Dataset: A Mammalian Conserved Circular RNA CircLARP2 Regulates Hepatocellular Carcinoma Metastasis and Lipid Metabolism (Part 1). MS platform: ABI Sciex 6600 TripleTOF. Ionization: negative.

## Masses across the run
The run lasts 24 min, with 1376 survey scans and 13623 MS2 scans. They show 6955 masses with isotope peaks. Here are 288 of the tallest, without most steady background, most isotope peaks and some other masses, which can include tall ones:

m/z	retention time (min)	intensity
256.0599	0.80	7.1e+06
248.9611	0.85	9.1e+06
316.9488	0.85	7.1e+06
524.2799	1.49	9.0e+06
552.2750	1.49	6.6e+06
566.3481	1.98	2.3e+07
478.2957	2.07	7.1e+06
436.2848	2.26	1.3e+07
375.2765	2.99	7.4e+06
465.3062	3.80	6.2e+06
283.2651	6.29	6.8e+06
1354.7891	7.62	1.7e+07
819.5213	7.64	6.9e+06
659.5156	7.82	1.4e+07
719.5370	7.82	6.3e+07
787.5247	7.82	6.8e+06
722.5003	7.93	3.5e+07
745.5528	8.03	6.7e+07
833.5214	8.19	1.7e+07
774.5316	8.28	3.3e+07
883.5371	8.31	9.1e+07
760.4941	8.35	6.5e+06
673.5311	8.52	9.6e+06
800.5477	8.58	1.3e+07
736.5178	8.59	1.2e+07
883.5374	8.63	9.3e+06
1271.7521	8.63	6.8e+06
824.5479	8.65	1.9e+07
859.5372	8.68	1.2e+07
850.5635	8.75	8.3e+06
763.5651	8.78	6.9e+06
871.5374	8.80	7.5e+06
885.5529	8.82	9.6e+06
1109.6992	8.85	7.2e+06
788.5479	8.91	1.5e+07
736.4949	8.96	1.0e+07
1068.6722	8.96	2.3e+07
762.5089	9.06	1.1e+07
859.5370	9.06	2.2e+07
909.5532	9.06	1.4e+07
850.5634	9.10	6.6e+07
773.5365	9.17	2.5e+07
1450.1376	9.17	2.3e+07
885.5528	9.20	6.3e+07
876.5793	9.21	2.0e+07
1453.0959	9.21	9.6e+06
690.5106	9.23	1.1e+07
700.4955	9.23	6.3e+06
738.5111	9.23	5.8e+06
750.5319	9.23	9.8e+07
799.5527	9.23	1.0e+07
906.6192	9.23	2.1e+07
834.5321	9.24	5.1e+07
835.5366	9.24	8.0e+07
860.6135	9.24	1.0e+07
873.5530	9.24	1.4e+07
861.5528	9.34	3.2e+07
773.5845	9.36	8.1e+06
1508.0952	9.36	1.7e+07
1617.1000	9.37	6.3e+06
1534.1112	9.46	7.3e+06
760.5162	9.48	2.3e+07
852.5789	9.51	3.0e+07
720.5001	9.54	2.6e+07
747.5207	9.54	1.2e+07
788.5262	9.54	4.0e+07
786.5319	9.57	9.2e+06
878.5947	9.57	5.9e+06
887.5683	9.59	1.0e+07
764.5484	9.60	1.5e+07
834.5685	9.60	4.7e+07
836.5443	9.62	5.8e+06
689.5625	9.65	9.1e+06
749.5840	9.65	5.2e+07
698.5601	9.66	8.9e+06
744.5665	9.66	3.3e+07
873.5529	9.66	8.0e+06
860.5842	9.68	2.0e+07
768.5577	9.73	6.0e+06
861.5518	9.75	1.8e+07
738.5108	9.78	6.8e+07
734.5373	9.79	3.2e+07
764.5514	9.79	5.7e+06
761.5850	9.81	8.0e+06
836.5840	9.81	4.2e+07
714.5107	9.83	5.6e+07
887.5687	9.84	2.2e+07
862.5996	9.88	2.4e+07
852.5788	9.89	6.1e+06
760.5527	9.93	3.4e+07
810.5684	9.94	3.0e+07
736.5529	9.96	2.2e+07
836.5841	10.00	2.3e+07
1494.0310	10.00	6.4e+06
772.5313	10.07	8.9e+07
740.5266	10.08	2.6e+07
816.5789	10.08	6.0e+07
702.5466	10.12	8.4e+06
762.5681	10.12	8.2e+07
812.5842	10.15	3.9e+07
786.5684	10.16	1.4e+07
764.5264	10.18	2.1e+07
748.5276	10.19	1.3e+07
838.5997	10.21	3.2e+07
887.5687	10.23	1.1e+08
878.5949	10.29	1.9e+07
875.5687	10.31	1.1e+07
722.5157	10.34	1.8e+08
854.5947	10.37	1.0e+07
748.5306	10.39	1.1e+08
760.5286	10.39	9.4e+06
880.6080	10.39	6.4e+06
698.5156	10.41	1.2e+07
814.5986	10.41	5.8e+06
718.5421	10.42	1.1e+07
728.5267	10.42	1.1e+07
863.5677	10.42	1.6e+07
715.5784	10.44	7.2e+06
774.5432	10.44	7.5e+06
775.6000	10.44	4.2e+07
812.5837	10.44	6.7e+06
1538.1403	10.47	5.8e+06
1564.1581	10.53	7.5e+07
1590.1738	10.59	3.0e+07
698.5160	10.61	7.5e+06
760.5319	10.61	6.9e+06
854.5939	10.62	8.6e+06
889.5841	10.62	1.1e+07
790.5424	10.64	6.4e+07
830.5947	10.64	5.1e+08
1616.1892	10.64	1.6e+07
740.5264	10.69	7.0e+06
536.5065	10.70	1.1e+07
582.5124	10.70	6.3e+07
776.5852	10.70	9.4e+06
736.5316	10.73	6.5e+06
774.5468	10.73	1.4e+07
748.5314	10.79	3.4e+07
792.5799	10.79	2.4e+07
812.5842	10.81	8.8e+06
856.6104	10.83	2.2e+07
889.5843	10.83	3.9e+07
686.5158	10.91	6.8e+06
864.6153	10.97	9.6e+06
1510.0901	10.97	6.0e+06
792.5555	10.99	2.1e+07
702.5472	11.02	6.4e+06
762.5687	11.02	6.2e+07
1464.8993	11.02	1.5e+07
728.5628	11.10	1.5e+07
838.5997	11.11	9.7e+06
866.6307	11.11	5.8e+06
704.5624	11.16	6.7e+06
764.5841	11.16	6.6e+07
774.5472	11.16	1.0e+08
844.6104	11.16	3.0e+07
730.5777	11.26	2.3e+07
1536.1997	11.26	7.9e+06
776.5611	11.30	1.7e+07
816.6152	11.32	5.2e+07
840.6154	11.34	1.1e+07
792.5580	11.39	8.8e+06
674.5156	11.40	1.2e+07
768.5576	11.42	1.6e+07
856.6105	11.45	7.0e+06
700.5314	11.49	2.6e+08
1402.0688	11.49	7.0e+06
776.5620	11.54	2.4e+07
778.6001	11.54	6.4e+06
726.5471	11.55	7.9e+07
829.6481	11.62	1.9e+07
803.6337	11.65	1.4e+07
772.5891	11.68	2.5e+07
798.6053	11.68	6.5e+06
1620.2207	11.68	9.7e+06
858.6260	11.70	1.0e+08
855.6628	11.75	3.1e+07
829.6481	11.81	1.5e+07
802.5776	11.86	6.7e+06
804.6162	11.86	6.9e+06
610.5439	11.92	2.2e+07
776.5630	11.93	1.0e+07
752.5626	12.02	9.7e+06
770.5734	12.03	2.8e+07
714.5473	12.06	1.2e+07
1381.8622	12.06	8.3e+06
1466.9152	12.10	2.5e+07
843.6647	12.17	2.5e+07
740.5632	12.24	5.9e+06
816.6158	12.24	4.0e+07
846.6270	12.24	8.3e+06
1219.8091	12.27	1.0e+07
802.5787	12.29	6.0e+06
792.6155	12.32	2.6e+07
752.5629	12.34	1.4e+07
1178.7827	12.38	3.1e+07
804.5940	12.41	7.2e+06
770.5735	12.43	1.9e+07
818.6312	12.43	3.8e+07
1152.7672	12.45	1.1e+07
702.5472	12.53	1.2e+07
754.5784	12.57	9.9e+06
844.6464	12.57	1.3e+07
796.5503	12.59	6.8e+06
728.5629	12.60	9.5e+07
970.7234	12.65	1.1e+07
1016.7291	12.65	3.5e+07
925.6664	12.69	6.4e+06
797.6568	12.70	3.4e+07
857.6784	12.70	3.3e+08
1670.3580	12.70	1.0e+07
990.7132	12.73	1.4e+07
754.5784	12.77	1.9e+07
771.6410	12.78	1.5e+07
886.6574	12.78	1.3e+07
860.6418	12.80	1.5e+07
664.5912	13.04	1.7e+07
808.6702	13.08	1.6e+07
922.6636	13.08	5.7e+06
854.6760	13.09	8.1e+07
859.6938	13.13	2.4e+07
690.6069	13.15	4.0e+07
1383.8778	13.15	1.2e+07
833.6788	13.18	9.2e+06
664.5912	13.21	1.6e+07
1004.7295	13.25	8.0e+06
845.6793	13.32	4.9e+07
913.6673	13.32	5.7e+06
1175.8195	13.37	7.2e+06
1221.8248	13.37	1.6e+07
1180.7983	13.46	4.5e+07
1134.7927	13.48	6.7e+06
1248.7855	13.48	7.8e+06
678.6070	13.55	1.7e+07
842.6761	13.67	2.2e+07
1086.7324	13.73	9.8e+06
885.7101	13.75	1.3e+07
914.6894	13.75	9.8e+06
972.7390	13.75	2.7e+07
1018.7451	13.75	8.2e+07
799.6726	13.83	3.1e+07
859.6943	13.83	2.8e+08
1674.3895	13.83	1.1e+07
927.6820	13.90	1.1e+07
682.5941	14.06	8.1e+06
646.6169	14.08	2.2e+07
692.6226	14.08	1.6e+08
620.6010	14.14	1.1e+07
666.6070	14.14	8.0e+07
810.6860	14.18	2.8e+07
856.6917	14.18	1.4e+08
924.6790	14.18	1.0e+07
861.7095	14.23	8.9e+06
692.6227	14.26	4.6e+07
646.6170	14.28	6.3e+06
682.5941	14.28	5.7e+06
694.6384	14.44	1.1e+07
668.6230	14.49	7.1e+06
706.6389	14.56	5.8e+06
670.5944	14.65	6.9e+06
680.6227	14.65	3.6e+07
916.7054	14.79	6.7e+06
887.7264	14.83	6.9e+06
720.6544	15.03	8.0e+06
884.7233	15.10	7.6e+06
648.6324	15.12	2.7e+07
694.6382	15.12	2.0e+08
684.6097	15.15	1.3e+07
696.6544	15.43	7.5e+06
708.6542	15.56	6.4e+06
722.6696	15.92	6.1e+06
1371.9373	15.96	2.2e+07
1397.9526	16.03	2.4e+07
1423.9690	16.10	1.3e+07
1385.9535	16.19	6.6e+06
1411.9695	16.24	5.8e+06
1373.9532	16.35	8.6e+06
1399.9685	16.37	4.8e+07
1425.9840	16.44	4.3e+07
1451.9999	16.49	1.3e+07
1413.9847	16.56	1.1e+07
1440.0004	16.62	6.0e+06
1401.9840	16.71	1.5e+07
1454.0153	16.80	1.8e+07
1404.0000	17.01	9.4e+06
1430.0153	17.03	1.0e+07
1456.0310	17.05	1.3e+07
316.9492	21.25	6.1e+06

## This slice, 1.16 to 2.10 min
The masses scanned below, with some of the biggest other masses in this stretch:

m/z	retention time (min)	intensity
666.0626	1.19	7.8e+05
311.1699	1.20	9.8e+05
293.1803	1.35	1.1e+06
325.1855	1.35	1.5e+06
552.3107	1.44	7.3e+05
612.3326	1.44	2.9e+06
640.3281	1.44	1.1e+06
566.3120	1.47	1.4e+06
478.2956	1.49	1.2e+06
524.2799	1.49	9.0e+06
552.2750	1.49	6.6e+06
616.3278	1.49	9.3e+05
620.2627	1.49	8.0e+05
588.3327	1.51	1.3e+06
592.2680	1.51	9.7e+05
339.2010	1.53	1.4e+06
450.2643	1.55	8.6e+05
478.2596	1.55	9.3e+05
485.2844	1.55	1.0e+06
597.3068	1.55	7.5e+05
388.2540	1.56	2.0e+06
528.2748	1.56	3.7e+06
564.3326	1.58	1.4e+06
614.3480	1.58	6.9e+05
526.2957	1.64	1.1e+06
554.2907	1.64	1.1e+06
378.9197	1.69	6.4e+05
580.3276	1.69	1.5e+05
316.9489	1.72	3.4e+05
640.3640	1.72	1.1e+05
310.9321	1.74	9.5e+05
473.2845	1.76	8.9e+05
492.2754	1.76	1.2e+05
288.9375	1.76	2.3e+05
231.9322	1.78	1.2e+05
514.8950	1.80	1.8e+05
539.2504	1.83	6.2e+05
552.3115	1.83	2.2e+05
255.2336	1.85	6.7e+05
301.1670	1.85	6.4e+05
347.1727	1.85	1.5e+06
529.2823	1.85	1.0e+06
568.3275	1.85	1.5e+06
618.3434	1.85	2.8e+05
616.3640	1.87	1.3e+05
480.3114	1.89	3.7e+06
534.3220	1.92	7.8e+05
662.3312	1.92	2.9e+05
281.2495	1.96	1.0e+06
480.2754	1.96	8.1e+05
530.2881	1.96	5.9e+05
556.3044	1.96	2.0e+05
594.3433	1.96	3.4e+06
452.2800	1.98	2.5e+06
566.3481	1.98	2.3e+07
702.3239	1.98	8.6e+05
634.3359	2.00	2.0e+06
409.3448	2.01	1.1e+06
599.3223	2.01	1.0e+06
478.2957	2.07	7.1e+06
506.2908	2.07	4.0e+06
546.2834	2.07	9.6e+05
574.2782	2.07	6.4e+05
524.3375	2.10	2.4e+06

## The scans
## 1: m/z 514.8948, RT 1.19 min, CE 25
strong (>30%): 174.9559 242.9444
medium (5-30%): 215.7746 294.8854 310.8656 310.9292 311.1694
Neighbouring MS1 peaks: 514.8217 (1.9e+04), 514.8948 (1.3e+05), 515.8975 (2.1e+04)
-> Likely inorganic or metal-containing ion. Confidence 0.80.

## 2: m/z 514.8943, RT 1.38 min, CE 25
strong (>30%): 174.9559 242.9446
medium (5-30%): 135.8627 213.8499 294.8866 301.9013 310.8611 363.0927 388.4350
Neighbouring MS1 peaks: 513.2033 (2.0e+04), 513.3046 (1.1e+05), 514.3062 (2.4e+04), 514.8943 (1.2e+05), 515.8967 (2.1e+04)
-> Likely inorganic or metal-containing ion. Confidence 0.65.

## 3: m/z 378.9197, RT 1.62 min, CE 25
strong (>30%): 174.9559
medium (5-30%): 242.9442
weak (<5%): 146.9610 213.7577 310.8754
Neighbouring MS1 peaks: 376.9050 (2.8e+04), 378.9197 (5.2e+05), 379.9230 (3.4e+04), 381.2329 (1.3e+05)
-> Likely inorganic or metal-containing ion. Confidence 0.80.

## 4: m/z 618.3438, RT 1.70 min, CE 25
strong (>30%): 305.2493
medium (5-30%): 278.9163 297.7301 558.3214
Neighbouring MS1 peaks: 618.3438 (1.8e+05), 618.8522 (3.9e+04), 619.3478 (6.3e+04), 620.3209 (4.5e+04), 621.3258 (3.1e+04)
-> Probably PE 24:3, C29H52NO8P, as [M+HCOO]-. Confidence 0.82.
Fragment ions:
- 305.2493: C20H33O2-
- 558.3214: C28H49NO8P-

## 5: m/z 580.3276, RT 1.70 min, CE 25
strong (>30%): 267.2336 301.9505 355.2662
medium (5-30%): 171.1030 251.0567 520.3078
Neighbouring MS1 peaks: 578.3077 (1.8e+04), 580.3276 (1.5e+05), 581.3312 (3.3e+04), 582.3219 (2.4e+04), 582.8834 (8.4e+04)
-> Tentative composition C27H51NO10P-. Confidence 0.68.
Fragment ions:
- 171.1030: C9H15O3-
- 251.0567: C12H11O6-
- 267.2336: C17H31O2-
- 355.2662: C24H35O2-

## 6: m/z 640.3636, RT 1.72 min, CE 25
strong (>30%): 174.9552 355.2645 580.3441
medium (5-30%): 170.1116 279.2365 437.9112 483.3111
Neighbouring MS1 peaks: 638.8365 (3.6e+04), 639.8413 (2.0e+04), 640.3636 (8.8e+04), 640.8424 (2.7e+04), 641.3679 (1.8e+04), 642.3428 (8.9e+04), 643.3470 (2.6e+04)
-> Level 3: LPC 24:6 | C32H54NO7P | [M+HCOO]-. The chain is known only by its carbons and double bonds.
Fragment ions:
- 355.2645: C24H35O2-
- 483.3111: C23H48O8P-
- 580.3441: C31H51NO7P-

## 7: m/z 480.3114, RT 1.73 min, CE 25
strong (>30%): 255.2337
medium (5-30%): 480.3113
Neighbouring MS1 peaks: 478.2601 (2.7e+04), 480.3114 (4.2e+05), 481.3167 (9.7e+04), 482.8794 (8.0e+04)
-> C23H47NO7P-; most likely C23H48NO7P as [M-H]-. No structure assigned. Confidence 0.98.
Fragment ions:
- 255.2337: C16H31O2-
- 480.3113: precursor

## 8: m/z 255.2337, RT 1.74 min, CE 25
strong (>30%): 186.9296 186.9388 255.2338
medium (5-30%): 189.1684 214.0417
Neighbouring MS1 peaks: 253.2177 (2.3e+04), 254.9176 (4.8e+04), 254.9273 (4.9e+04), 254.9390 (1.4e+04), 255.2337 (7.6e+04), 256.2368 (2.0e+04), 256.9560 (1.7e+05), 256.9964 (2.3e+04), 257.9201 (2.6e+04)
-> Elutes with scan 7, which has this ion among its fragments, so it may be a piece formed before the scan. Without that clue: Tentative composition C16H31O2-. Much of the strong signal is not assigned to this ion. The spectrum may be mixed.

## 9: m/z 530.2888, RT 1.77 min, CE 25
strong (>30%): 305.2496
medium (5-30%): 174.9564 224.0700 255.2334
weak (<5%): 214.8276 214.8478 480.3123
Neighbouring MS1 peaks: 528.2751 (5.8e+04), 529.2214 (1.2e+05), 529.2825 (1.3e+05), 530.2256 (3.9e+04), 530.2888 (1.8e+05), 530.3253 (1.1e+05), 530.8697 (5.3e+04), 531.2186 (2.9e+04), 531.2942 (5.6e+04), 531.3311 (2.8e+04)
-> C24H46NNaO8P-; most likely C24H48NO8P as [M+Na-2H]-. No structure assigned. Confidence 0.80. Class: Glycerophospholipids. This ion alone may not settle the call.
Fragment ions:
- 255.2334: C16H31O2-
- 305.2496: C20H33O2-

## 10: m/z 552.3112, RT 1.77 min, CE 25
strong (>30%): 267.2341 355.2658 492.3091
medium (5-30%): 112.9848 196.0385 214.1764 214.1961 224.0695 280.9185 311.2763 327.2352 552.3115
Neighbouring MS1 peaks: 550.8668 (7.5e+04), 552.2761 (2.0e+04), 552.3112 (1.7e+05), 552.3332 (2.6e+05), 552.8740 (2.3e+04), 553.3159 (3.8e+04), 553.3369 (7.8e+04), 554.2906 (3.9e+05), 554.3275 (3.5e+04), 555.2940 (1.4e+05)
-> Tentatively the lipid LPE 22:3 (C27H50NO7P, [M+Na-2H]-). This ion alone may not settle the call. Confidence 0.61. The spectrum may be mixed.
Fragment ions:
- 267.2341: C17H31O2-
- 311.2763: C23H35-
- 355.2658: C24H35O2-
- 552.3115: precursor

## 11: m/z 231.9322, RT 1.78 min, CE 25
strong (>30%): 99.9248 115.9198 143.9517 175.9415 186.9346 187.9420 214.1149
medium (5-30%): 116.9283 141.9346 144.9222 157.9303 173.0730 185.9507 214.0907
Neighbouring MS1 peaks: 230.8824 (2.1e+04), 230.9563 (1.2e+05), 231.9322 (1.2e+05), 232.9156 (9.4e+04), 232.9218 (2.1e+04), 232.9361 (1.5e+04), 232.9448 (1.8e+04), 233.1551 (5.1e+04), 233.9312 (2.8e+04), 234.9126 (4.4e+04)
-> Likely inorganic or metal-containing ion. Confidence 0.80.

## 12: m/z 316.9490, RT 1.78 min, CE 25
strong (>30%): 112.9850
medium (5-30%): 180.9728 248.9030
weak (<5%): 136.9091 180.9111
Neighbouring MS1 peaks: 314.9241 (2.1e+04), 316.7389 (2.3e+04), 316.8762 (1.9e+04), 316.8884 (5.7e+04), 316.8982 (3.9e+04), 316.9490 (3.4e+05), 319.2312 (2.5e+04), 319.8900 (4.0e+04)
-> Likely inorganic or metal-containing ion. Confidence 0.80.

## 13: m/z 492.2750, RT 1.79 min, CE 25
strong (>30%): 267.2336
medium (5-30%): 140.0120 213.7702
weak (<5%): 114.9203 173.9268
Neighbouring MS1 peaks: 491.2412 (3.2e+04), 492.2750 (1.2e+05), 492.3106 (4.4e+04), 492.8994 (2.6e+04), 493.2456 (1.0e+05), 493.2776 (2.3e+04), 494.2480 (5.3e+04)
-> Tentative composition C23H43NO8P-. Confidence 0.86.
Fragment ions:
- 140.0120: C2H7NO4P-
- 267.2336: C17H31O2-

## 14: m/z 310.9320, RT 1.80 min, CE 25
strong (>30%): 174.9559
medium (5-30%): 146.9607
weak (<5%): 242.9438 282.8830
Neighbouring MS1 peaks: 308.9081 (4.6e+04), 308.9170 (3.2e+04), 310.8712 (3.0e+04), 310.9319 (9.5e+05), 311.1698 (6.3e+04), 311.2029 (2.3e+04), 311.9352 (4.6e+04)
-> Likely inorganic or metal-containing ion. Confidence 0.80.

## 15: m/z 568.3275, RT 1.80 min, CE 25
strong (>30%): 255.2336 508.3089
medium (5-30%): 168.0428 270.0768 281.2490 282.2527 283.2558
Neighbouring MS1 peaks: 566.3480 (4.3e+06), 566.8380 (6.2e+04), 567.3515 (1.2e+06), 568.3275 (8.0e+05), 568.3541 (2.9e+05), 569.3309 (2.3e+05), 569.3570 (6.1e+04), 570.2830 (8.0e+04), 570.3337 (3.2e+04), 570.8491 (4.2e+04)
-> Tentative composition C26H51NO10P-. This ion alone may not settle the call. Confidence 0.76.
Fragment ions:
- 168.0428: C4H11NO4P-
- 255.2336: C16H31O2-
- 281.2490: C18H33O2-

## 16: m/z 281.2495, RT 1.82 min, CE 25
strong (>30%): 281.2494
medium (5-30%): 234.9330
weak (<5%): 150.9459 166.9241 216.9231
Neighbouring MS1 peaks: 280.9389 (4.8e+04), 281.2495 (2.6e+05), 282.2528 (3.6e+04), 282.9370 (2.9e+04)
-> Tentative composition C18H33O2-.

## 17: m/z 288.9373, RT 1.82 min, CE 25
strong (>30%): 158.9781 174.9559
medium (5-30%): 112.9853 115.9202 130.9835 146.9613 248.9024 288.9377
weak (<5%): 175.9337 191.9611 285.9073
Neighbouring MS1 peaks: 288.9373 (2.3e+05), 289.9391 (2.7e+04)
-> Likely inorganic or metal-containing ion. Confidence 0.80.

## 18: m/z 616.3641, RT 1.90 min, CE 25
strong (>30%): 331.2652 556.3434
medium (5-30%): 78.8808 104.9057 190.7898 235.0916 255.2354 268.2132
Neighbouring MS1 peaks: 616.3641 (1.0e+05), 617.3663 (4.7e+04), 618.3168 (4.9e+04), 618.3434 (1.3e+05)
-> lysophosphatidylcholine; LPC 22:4; C30H54NO7P; [M+HCOO]-.
Fragment ions:
- 331.2652: C22H35O2-
- 556.3434: C29H51NO7P-

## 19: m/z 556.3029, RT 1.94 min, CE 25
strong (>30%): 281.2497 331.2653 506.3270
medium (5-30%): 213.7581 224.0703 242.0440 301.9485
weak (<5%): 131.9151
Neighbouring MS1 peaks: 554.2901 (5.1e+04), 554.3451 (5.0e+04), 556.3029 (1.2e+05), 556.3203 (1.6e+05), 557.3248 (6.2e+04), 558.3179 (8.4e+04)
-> Tentatively the lipid PE 21:1 (C26H50NO8P, [M+Na-2H]-). This ion alone may not settle the call. Confidence 0.55. The spectrum may be mixed.
Fragment ions:
- 281.2497: C18H33O2-
- 331.2653: C22H35O2-

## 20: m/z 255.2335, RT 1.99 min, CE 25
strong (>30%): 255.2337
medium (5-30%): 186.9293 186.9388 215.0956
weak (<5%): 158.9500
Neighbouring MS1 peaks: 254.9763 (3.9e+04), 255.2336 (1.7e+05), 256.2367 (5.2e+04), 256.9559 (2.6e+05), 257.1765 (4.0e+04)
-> This mass peaks at the same time as that of scan 7, which has this ion among its fragments, so it may be a piece broken off in the ion source. Without that clue: Likely inorganic or metal-containing ion. This scan alone may not settle the call. Confidence 0.78.

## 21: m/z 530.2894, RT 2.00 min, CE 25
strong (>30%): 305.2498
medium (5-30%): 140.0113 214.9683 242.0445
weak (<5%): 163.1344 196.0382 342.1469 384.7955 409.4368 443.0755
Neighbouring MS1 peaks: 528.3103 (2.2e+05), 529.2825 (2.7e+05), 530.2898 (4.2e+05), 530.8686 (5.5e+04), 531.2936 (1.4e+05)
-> Tentative composition C26H45NO8P-. Confidence 0.60.
Fragment ions:
- 140.0113: C2H7NO4P-
- 196.0382: C5H11NO5P-
- 242.0445: C6H13NO7P-
- 305.2498: C20H33O2-

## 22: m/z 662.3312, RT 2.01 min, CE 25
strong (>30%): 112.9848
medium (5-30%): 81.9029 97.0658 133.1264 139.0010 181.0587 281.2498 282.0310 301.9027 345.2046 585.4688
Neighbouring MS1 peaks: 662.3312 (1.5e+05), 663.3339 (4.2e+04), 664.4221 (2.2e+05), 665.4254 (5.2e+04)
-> Tentative composition C29H54NNaO12P-. This ion alone may not settle the call.

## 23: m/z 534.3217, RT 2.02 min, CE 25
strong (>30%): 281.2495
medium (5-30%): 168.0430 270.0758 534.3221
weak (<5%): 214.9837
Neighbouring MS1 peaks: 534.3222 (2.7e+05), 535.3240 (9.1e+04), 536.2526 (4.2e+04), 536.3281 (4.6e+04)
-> Elutes with scan 19, and the two masses fit one molecule, C26H50NO8P, as [M+Na-2H]- there and [M-H]- here. Tentatively the lipid PE 21:1 (C26H50NO8P, [M-H]-). Confidence 0.63.
Fragment ions:
- 168.0430: C4H11NO4P-
- 270.0758: C8H17NO7P-
- 281.2495: C18H33O2-
- 534.3221: precursor

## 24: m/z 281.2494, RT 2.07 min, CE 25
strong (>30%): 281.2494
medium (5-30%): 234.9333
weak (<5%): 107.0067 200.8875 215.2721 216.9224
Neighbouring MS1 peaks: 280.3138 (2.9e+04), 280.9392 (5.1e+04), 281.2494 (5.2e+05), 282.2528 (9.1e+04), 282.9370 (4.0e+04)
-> Tentative composition C18H33O2-.

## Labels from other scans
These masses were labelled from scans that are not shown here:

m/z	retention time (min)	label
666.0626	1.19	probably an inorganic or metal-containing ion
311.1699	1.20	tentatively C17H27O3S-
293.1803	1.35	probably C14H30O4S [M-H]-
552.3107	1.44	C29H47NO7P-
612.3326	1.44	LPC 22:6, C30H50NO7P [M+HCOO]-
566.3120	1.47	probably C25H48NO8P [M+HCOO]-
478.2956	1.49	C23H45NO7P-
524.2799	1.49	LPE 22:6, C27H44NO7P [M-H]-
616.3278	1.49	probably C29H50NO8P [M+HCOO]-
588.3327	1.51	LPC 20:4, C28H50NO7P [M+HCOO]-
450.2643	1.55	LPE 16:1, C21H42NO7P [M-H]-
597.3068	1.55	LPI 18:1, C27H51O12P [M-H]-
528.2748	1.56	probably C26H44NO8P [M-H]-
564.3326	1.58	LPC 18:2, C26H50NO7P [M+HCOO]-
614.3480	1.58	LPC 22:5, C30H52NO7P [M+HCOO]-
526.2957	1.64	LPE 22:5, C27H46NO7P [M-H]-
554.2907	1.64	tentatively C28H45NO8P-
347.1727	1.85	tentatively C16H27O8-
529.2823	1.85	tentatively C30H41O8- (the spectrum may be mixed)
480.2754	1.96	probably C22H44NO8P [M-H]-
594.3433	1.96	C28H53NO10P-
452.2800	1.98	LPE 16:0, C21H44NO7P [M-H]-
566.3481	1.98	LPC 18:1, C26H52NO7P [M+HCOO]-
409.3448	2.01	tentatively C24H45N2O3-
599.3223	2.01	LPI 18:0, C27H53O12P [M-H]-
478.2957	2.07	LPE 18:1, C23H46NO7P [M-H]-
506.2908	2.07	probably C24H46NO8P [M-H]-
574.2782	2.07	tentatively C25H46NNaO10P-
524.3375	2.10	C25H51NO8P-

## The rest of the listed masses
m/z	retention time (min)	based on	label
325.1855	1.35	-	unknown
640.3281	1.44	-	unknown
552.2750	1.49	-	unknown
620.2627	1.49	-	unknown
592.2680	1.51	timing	probably [M-H+HCOONa]- of the molecule that gives 524.2799 (LPE 22:6)
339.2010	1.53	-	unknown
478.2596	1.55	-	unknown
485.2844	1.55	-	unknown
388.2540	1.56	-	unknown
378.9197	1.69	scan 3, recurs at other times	probably an inorganic or metal-containing ion (perhaps background, or a peak's tail)
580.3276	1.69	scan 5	tentatively C27H51NO10P-
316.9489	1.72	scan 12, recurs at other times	probably an inorganic or metal-containing ion (perhaps background, or a peak's tail)
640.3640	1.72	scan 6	LPC 24:6, C32H54NO7P [M+HCOO]-
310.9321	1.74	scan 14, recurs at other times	probably an inorganic or metal-containing ion (perhaps background, or a peak's tail)
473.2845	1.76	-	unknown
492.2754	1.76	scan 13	tentatively C23H43NO8P-
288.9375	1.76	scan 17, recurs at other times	probably an inorganic or metal-containing ion (perhaps background, or a peak's tail)
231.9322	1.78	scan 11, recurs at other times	probably an inorganic or metal-containing ion (perhaps background, or a peak's tail)
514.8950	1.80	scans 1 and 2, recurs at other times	probably an inorganic or metal-containing ion (perhaps background, or a peak's tail)
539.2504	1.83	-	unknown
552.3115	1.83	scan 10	tentatively LPE 22:3, C27H50NO7P [M+Na-2H]- (the spectrum may be mixed)
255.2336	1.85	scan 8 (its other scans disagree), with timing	C16H31O2-, probably an in-source fragment of the molecule that gives 480.3114 (C23H48NO7P)
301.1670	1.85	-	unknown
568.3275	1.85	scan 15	tentatively C26H51NO10P-
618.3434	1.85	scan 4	likely PE 24:3, C29H52NO8P [M+HCOO]-
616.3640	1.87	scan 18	LPC 22:4, C30H54NO7P [M+HCOO]-
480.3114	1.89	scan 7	probably C23H48NO7P [M-H]-
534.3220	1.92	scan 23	tentatively PE 21:1, C26H50NO8P [M-H]-
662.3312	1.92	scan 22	tentatively C29H54NNaO12P-
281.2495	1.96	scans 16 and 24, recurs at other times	tentatively C18H33O2- (perhaps background, or a peak's tail)
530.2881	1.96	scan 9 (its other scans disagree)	probably C24H48NO8P [M+Na-2H]-
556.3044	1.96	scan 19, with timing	probably [M+Na-2H]- of the molecule that gives 534.3220 (tentatively PE 21:1)
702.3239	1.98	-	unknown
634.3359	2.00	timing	probably [M+HCOO+HCOONa]- of the molecule that gives 566.3481 (LPC 18:1)
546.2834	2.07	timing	probably [M-H+HCOONa]- of the molecule that gives 478.2957 (LPE 18:1)

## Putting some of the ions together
- At 1.49 min, 2 masses probably come from one molecule, LPE 22:6 (C27H44NO7P): 524.2799 [M-H]- and 592.2680 [M-H+HCOONa]-.
- At 1.89 min, 2 masses probably come from one molecule, C23H48NO7P: 480.3114 [M-H]- and 255.2336 fragment.
- At 1.92 min, 2 masses probably come from one molecule, tentatively PE 21:1 (C26H50NO8P): 534.3220 [M-H]- and 556.3044 [M+Na-2H]-.
- At 1.98 min, 2 masses probably come from one molecule, LPC 18:1 (C26H52NO7P): 566.3481 [M+HCOO]- and 634.3359 [M+HCOO+HCOONa]-.
- At 2.07 min, 2 masses probably come from one molecule, LPE 18:1 (C23H46NO7P): 478.2957 [M-H]- and 546.2834 [M-H+HCOONa]-.